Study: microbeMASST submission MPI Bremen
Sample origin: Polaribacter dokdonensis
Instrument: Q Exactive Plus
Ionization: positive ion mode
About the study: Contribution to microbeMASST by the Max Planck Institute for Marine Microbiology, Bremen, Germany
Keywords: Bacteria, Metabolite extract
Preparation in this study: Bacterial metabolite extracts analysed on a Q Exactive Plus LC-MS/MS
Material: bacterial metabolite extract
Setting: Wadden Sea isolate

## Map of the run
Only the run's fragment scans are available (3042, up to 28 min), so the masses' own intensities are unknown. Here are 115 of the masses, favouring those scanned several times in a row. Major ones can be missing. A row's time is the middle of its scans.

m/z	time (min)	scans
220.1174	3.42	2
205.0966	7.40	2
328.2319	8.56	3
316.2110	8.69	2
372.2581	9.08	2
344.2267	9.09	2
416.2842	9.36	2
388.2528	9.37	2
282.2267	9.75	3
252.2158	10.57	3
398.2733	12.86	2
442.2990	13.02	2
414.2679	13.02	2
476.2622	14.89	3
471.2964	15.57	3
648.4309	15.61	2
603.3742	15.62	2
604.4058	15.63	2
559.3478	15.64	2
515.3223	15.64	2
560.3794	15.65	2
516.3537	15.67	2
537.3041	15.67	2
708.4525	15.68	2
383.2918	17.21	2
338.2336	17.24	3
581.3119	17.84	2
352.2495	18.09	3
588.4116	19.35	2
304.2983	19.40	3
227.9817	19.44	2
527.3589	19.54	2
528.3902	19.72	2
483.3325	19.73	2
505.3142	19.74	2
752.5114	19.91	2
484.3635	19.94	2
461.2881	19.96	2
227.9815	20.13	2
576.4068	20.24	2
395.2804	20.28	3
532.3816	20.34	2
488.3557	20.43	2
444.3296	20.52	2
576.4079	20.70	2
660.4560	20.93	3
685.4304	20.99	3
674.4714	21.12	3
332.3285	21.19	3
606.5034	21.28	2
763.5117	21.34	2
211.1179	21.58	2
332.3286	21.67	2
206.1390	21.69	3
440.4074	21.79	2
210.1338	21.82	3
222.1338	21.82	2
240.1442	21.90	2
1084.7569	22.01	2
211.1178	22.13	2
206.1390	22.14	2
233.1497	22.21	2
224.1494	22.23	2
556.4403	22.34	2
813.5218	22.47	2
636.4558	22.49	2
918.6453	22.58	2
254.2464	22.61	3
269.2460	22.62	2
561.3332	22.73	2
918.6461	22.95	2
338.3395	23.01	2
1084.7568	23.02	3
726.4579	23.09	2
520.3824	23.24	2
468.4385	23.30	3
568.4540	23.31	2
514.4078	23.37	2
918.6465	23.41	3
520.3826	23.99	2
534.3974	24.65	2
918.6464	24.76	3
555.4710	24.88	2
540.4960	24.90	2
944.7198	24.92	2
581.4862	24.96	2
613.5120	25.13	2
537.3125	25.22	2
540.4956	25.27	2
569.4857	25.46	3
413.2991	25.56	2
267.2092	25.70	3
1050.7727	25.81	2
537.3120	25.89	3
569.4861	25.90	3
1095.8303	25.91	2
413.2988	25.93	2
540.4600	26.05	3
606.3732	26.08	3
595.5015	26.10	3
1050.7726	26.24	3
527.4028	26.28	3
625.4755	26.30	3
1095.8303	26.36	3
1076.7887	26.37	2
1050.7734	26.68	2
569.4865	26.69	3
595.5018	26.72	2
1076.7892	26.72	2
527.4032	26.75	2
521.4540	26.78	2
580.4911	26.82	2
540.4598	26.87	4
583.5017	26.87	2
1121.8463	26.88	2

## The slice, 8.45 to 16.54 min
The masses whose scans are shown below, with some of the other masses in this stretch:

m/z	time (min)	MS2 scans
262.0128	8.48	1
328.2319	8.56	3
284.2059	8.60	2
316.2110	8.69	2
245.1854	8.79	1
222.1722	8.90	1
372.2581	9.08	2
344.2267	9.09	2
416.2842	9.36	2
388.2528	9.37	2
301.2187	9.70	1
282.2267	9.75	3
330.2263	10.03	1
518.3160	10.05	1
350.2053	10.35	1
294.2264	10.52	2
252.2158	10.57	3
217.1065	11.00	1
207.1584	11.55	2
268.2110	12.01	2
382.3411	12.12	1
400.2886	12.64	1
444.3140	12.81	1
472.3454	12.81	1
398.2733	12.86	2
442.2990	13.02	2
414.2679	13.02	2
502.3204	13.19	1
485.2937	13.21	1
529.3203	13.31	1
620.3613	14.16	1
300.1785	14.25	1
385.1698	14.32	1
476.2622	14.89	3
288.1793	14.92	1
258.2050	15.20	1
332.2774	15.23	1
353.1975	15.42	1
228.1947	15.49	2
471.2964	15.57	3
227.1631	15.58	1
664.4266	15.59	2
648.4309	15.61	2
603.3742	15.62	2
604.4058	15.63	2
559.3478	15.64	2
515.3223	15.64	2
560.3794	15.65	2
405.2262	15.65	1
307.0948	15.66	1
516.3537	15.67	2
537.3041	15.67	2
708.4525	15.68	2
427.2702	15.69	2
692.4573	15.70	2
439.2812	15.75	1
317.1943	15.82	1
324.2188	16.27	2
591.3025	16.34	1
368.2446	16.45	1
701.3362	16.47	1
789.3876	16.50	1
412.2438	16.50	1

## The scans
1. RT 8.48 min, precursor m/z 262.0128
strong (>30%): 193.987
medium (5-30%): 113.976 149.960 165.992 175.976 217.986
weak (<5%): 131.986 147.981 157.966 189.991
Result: Reads as inorganic or metal-containing ion.

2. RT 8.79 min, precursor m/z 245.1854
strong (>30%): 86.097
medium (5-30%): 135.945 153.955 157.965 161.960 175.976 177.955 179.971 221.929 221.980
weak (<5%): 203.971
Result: Likely formula C12H24N2O3 ([M+H]+, ion C12H25N2O3+). Likely class: Carboxylic acids and derivatives.
Possible structures for C12H24N2O3 [M+H]+ (probability):
Leucylleucine, CC(C)CC(N)C(=O)NC(CC(C)C)C(=O)O, p=0.18
H-Leu-Ile-OH, CCC(C)C(NC(=O)C(N)CC(C)C)C(=O)O, p=0.07
something else, p=0.75
Peak formulas, by exact mass:
86.097: C5H12N+

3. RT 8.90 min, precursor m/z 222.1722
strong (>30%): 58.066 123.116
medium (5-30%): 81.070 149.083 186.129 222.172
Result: Low-mass fragments fit 58.066 C3H8N+.

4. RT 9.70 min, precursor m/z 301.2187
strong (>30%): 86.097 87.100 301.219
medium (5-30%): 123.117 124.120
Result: Best ion formula, uncertain: C16H30NO4+. What was isolated is the M+1 isotope of that ion.

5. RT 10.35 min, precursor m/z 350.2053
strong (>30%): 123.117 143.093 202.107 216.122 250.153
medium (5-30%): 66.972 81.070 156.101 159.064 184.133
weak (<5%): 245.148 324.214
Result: Candidate ion formulas, none certain: C18H28N3O4+ 0.87. The first would be C18H27N3O4 as [M+H]+. If C18H28N3O4+: assigned product ions: 216.122 C10H18NO4+, 202.107 C9H16NO4+, 184.133 C10H18NO2+, 159.064 C7H11O4+, 156.101 C8H14NO2+, 123.117 C9H15+, 81.070 C6H9+.

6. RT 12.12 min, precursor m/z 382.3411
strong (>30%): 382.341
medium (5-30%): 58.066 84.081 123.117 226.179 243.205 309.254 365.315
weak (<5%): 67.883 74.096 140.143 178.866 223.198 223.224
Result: Likely formula C22H43N3O2 ([M+H]+, ion C22H44N3O2+). Likely class: Fatty Acyls.
Peak formulas, by exact mass:
382.341: C22H44N3O2+ (precursor)
365.315: C22H41N2O2+ loss of NH3
309.254: C18H33N2O2+ loss of C4H11N
140.143: C9H18N+
123.117: C9H15+
84.081: C5H10N+
74.096: C4H12N+
58.066: C3H8N+

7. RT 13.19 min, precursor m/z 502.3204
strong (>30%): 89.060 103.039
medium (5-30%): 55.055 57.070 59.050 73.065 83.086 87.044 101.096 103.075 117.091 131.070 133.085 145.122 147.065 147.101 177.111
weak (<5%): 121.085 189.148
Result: Likely formula C22H44O11 ([M+NH4]+, ion C22H48NO11+).
Possible structures for C22H44O11 [M+NH4]+ (probability):
CC(C)(C)OC(=O)COCCOCCOCCOCCOCCOCCOCCOCCO, p=0.34
COCCOCCOCCOCCOCCOCCOCCOCCOCC(=O)OC(C)C (in silico), p=0.06
something else, p=0.60
Peak formulas, by exact mass:
189.148: C10H21O3+
177.111: C8H17O4+
147.101: C7H15O3+
147.065: C6H11O4+
145.122: C8H17O2+
133.085: C6H13O3+
131.070: C6H11O3+
121.085: C5H13O3+
117.091: C6H13O2+
103.075: C5H11O2+
103.039: C4H7O3+
101.096: C6H13O+
89.060: C4H9O2+
87.044: C4H7O2+
83.086: C6H11+
73.065: C4H9O+
59.050: C3H7O+
57.070: C4H9+
55.055: C4H7+

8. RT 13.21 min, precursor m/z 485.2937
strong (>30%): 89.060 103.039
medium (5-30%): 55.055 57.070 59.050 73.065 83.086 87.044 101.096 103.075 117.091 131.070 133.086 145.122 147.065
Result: Elutes with scan 7, and together they fit one molecule, C22H44O11, as [M+NH4]+ there and [M+H]+ here. [M+H]+ of C22H44O11, probably CCCCOCCOCCOCCOCCOCCOCCOCCOCCOCC(=O)O.
Possible structures for C22H44O11 [M+H]+ (probability):
CCCCOCCOCCOCCOCCOCCOCCOCCOCCOCC(=O)O, p=0.74
something else, p=0.26
Peak formulas, by exact mass:
147.065: C6H11O4+
145.122: C8H17O2+
133.086: C6H13O3+
131.070: C6H11O3+
117.091: C6H13O2+
103.075: C5H11O2+
103.039: C4H7O3+
101.096: C6H13O+
89.060: C4H9O2+
87.044: C4H7O2+
83.086: C6H11+
73.065: C4H9O+
59.050: C3H7O+
57.070: C4H9+
55.055: C4H7+

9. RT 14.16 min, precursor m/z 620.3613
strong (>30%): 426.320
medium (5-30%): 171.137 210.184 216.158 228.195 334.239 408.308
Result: Best ion formula, uncertain: C30H54NO12+.
Peak formulas, by exact mass:
426.320: C24H44NO5+
228.195: C13H26NO2+
210.184: C13H24NO+
171.137: C10H19O2+

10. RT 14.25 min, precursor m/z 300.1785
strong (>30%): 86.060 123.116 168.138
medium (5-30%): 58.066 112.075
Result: Composition C15H26NO5+; not identified further. This scan alone may not settle the call.
Peak formulas, by exact mass:
168.138: C10H18NO+
123.116: C9H15+
112.075: C6H10NO+
86.060: C4H8NO+
58.066: C3H8N+

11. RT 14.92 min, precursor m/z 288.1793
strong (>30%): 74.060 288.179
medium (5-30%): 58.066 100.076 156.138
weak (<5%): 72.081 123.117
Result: Likely formula C14H25NO5 ([M+H]+, ion C14H26NO5+).
Possible structures for C14H25NO5 [M+H]+ (probability):
COC(=O)CCC(=O)OC1CC(C)(C)N(O)C(C)(C)C1, p=0.16
CC1(C)CC(OC(=O)CCCC(=O)O)CC(C)(C)N1O (in silico), p=0.11
CC(CC(=O)O)C(=O)OC1CC(C)(C)N(O)C(C)(C)C1, p=0.04
something else, p=0.69
Peak formulas, by exact mass:
288.179: C14H26NO5+ (precursor)
156.138: C9H18NO+
123.117: C9H15+
100.076: C5H10NO+
74.060: C3H8NO+
72.081: C4H10N+
58.066: C3H8N+

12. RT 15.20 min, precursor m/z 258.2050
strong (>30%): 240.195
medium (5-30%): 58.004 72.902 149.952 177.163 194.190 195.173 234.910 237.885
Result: Likely formula C14H27NO3 ([M+H]+, ion C14H28NO3+).
Peak formulas, by exact mass:
240.195: C14H26NO2+ loss of H2O
195.173: C13H23O+ loss of CH5NO2
194.190: C13H24N+ loss of CH2O2 + H2O
177.163: C13H21+

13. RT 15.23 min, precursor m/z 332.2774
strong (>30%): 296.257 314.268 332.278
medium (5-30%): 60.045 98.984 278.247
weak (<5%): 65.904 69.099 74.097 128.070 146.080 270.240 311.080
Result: Likely formula C18H37NO4 ([M+H]+, ion C18H38NO4+).
Possible structures for C18H37NO4 [M+H]+ (probability):
CCCCCCCCCCCCC(O)C1NC(CO)C(O)C1O, p=0.21
batzellaside A, CCCCCCCCCCC(O)CC1CC(O)C(O)C(CO)N1, p=0.18
1-dodecyl-2-(hydroxymethyl)piperidine-3,4,5-triol, CCCCCCCCCCCCN1CC(O)C(O)C(O)C1CO, p=0.07
CCCCCCCCCCC(O)CC1NC(CO)C(O)CC1O (in silico), p=0.03
something else, p=0.51
Peak formulas, by exact mass:
332.278: C18H38NO4+ (precursor)
314.268: C18H36NO3+ loss of H2O
296.257: C18H34NO2+ loss of 2 H2O
278.247: C18H32NO+ loss of 3 H2O
146.080: C6H12NO3+
128.070: C6H10NO2+
74.097: C4H12N+
60.045: C2H6NO+

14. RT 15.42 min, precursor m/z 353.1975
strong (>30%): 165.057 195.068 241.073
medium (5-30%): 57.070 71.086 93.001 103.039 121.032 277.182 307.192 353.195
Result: Best ion formula, uncertain: C16H33O6S+.
Peak formulas, by exact mass:
353.195: C16H33O6S+ (precursor)
277.182: C14H29O3S+ loss of C2H4O3
241.073: C8H17O6S+
195.068: C7H15O4S+
165.057: C6H13O3S+
121.032: C4H9O2S+
103.039: C4H7O3+
93.001: C2H5O2S+
71.086: C5H11+
57.070: C4H9+

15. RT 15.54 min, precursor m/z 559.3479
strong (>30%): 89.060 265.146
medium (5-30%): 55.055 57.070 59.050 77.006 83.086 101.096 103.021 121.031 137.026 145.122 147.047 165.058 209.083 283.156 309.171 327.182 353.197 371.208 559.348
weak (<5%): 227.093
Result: Best ion formula, uncertain: C26H55O10S+. This ion alone may not settle the call.
Peak formulas, by exact mass:
559.348: C26H55O10S+ (precursor)
371.208: C16H35O7S+
327.182: C14H31O6S+
265.146: C12H25O4S+
209.083: C8H17O4S+
165.058: C6H13O3S+
147.047: C6H11O2S+
145.122: C8H17O2+
137.026: C4H9O3S+
121.031: C4H9O2S+
103.021: C4H7OS+
101.096: C6H13O+
89.060: C4H9O2+
83.086: C6H11+
77.006: C2H5OS+
59.050: C3H7O+
57.070: C4H9+
55.055: C4H7+

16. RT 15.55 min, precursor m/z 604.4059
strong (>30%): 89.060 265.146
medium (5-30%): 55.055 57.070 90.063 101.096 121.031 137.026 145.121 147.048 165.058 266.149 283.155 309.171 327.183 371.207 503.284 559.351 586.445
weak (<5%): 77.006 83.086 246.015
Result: Best ion formula, uncertain: C28H62NO10S+.
Peak formulas, by exact mass:
559.351: C26H55O10S+ loss of C2H7N
327.183: C14H31O6S+
265.146: C12H25O4S+
165.058: C6H13O3S+
147.048: C6H11O2S+
145.121: C8H17O2+
121.031: C4H9O2S+
101.096: C6H13O+
89.060: C4H9O2+
83.086: C6H11+
77.006: C2H5OS+
57.070: C4H9+
55.055: C4H7+

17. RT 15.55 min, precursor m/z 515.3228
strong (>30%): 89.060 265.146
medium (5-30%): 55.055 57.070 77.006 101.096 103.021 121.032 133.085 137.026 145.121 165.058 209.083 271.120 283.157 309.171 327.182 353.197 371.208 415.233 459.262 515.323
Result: Best ion formula, uncertain: C24H51O9S+. This ion alone may not settle the call.
Peak formulas, by exact mass:
515.323: C24H51O9S+ (precursor)
459.262: C20H43O9S+ loss of C4H8
371.208: C16H35O7S+
327.182: C14H31O6S+
309.171: C14H29O5S+
283.157: C12H27O5S+
271.120: C10H23O6S+
265.146: C12H25O4S+
209.083: C8H17O4S+
165.058: C6H13O3S+
145.121: C8H17O2+
137.026: C4H9O3S+
133.085: C6H13O3+
121.032: C4H9O2S+
103.021: C4H7OS+
101.096: C6H13O+
89.060: C4H9O2+
77.006: C2H5OS+
57.070: C4H9+
55.055: C4H7+

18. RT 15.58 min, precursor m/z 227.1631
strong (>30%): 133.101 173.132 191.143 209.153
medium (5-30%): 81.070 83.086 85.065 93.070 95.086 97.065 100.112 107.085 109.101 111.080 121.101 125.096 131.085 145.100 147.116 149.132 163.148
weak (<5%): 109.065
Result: Level 3: related to the [M+H]+ ion of 7-methylidene-10-oxo-4-propan-2-ylundec-5-enoic acid, C=C(C=CC(CCC(=O)O)C(C)C)CCC(C)=O, with -C2H2 (-26.0157 Da). So [M+H]+ of C13H22O3. The scaffold is a hypothesis.
Peak formulas, by exact mass:
209.153: C13H21O2+ loss of H2O
191.143: C13H19O+ loss of 2 H2O
173.132: C13H17+ loss of 3 H2O
163.148: C12H19+ loss of CH2O2 + H2O
149.132: C11H17+ loss of C2H6O3
147.116: C11H15+
133.101: C10H13+
131.085: C10H11+
121.101: C9H13+
111.080: C7H11O+
109.101: C8H13+
109.065: C7H9O+
107.085: C8H11+
97.065: C6H9O+
95.086: C7H11+
93.070: C7H9+
85.065: C5H9O+
83.086: C6H11+
81.070: C6H9+

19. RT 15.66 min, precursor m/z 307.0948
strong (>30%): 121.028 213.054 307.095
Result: Likely formula C19H14O4 ([M+H]+, ion C19H15O4+). Likely class: Benzene and substituted derivatives.
Possible structures for C19H14O4 [M+H]+ (probability):
O=C(c1ccc(O)cc1)c1ccc(O)cc1-c1ccc(O)cc1, p=0.15
[4-(4-hydroxyphenoxy)phenyl]-(4-hydroxyphenyl)methanone, O=C(c1ccc(O)cc1)c1ccc(Oc2ccc(O)cc2)cc1, p=0.04
something else, p=0.81
Peak formulas, by exact mass:
307.095: C19H15O4+ (precursor)
213.054: C13H9O3+ loss of C6H6O
121.028: C7H5O2+

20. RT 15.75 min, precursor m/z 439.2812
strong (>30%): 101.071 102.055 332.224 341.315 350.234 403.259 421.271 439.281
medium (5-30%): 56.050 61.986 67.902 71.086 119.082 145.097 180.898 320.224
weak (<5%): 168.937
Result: Low-mass fragments fit 145.097 C6H13N2O2+, 119.082 C4H11N2O2+, 102.055 C4H8NO2+, 101.071 C4H9N2O+, 71.086 C5H11+, 56.050 C3H6N+.

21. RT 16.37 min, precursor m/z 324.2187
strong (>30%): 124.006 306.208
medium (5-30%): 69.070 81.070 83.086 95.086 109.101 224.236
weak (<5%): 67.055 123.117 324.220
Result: Likely formula C15H33NO4S ([M+H]+, ion C15H34NO4S+). Likely class: Organic sulfonic acids and derivatives.
Possible structures for C15H33NO4S [M+H]+ (probability):
CCCCCCCCCCCCC(O)C(N)CS(=O)(=O)O (in silico), p=0.16
something else, p=0.84
Peak formulas, by exact mass:
324.220: C15H34NO4S+ (precursor)
306.208: C15H32NO3S+ loss of H2O
224.236: C15H30N+
124.006: C2H6NO3S+
123.117: C9H15+
109.101: C8H13+
95.086: C7H11+
83.086: C6H11+
81.070: C6H9+
69.070: C5H9+
67.055: C5H7+

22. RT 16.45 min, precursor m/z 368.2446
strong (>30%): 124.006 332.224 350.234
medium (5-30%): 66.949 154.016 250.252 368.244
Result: Candidate ion formulas, none certain: C17H38NO5S+ 0.23.

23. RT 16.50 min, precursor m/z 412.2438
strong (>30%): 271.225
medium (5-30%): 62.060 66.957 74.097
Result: [M+H]+ of LPE 13:0, C18H38NO7P (rule-based lipid annotation).
Peak formulas, by exact mass:
271.225: C16H31O3+
74.097: C4H12N+
62.060: C2H8NO+

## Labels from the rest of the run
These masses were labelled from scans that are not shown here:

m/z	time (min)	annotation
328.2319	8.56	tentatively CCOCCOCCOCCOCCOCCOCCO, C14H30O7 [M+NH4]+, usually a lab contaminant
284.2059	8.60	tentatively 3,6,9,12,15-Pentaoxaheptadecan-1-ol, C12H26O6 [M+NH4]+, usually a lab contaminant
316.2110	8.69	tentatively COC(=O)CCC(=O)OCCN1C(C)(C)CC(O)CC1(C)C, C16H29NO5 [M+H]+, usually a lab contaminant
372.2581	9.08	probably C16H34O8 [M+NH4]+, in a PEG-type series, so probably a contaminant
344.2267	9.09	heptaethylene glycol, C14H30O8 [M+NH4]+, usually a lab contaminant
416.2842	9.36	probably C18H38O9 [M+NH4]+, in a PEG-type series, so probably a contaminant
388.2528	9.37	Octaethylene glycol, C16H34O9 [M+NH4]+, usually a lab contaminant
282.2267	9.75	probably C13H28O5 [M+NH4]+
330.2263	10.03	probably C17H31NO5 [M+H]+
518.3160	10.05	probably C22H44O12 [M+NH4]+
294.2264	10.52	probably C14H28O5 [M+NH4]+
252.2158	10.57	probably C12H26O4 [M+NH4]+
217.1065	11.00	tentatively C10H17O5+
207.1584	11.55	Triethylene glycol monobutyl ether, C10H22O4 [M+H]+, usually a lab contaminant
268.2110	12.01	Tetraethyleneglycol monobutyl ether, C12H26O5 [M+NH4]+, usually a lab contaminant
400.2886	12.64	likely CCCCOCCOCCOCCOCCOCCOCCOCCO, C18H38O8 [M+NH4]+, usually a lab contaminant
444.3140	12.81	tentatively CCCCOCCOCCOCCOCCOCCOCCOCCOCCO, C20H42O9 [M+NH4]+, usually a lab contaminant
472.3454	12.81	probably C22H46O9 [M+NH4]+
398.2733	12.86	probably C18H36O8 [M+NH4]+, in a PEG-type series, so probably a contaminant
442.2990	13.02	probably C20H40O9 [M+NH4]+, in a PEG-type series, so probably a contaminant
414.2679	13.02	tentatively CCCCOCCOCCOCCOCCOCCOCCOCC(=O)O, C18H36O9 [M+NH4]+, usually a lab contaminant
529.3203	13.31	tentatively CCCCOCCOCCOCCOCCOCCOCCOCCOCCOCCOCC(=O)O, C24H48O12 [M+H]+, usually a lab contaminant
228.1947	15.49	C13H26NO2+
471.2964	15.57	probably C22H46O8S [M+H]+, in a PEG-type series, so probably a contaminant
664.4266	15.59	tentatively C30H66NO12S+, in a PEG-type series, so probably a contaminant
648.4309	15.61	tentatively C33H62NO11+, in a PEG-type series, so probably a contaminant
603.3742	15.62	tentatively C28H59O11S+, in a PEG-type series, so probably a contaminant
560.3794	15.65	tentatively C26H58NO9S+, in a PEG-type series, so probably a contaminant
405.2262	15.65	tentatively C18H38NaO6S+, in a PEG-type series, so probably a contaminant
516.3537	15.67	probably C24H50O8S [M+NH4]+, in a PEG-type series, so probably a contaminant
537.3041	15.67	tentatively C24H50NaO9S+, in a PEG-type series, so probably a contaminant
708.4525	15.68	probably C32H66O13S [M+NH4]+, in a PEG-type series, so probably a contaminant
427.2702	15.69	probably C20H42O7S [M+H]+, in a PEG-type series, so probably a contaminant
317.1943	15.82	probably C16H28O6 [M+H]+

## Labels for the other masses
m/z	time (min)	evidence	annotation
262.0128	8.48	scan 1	probably an inorganic or metal-containing ion
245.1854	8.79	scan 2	probably C12H24N2O3 [M+H]+
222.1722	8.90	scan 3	unassigned
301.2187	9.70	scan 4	perhaps an isotope peak of C16H30NO4+
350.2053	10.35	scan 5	unassigned
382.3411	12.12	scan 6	probably C22H43N3O2 [M+H]+
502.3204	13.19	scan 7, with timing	probably [M+NH4]+ of the molecule that gives 485.2937 (likely CCCCOCCOCCOCCOCCOCCOCCOCCOCCOCC(=O)O), usually a lab contaminant
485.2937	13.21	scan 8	likely CCCCOCCOCCOCCOCCOCCOCCOCCOCCOCC(=O)O, C22H44O11 [M+H]+, usually a lab contaminant
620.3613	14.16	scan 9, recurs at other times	tentatively C30H54NO12+ (perhaps background, or a peak's tail)
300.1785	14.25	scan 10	probably C15H26NO5+
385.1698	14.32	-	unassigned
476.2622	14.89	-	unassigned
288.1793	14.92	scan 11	probably C14H25NO5 [M+H]+
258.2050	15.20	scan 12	probably C14H27NO3 [M+H]+
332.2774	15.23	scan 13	probably C18H37NO4 [M+H]+
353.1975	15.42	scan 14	tentatively C16H33O6S+
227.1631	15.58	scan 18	probably C13H22O3 [M+H]+
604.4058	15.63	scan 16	tentatively C28H62NO10S+, in a PEG-type series, so probably a contaminant
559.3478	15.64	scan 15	tentatively C26H55O10S+, in a PEG-type series, so probably a contaminant
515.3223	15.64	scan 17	tentatively C24H51O9S+, in a PEG-type series, so probably a contaminant
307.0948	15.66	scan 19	probably C19H14O4 [M+H]+
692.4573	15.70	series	likely an ethoxylated polymer, one of a series 44.026 Da apart in neutral mass
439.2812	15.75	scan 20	unassigned
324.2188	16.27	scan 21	probably C15H33NO4S [M+H]+
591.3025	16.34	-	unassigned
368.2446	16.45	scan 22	unassigned
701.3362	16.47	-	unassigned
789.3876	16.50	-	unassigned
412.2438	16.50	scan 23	LPE 13:0, C18H38NO7P [M+H]+

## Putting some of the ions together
- At 13.21 min, 2 masses probably come from one molecule, likely CCCCOCCOCCOCCOCCOCCOCCOCCOCCOCC(=O)O (C22H44O11), usually a lab contaminant: 485.2937 [M+H]+ and 502.3204 [M+NH4]+.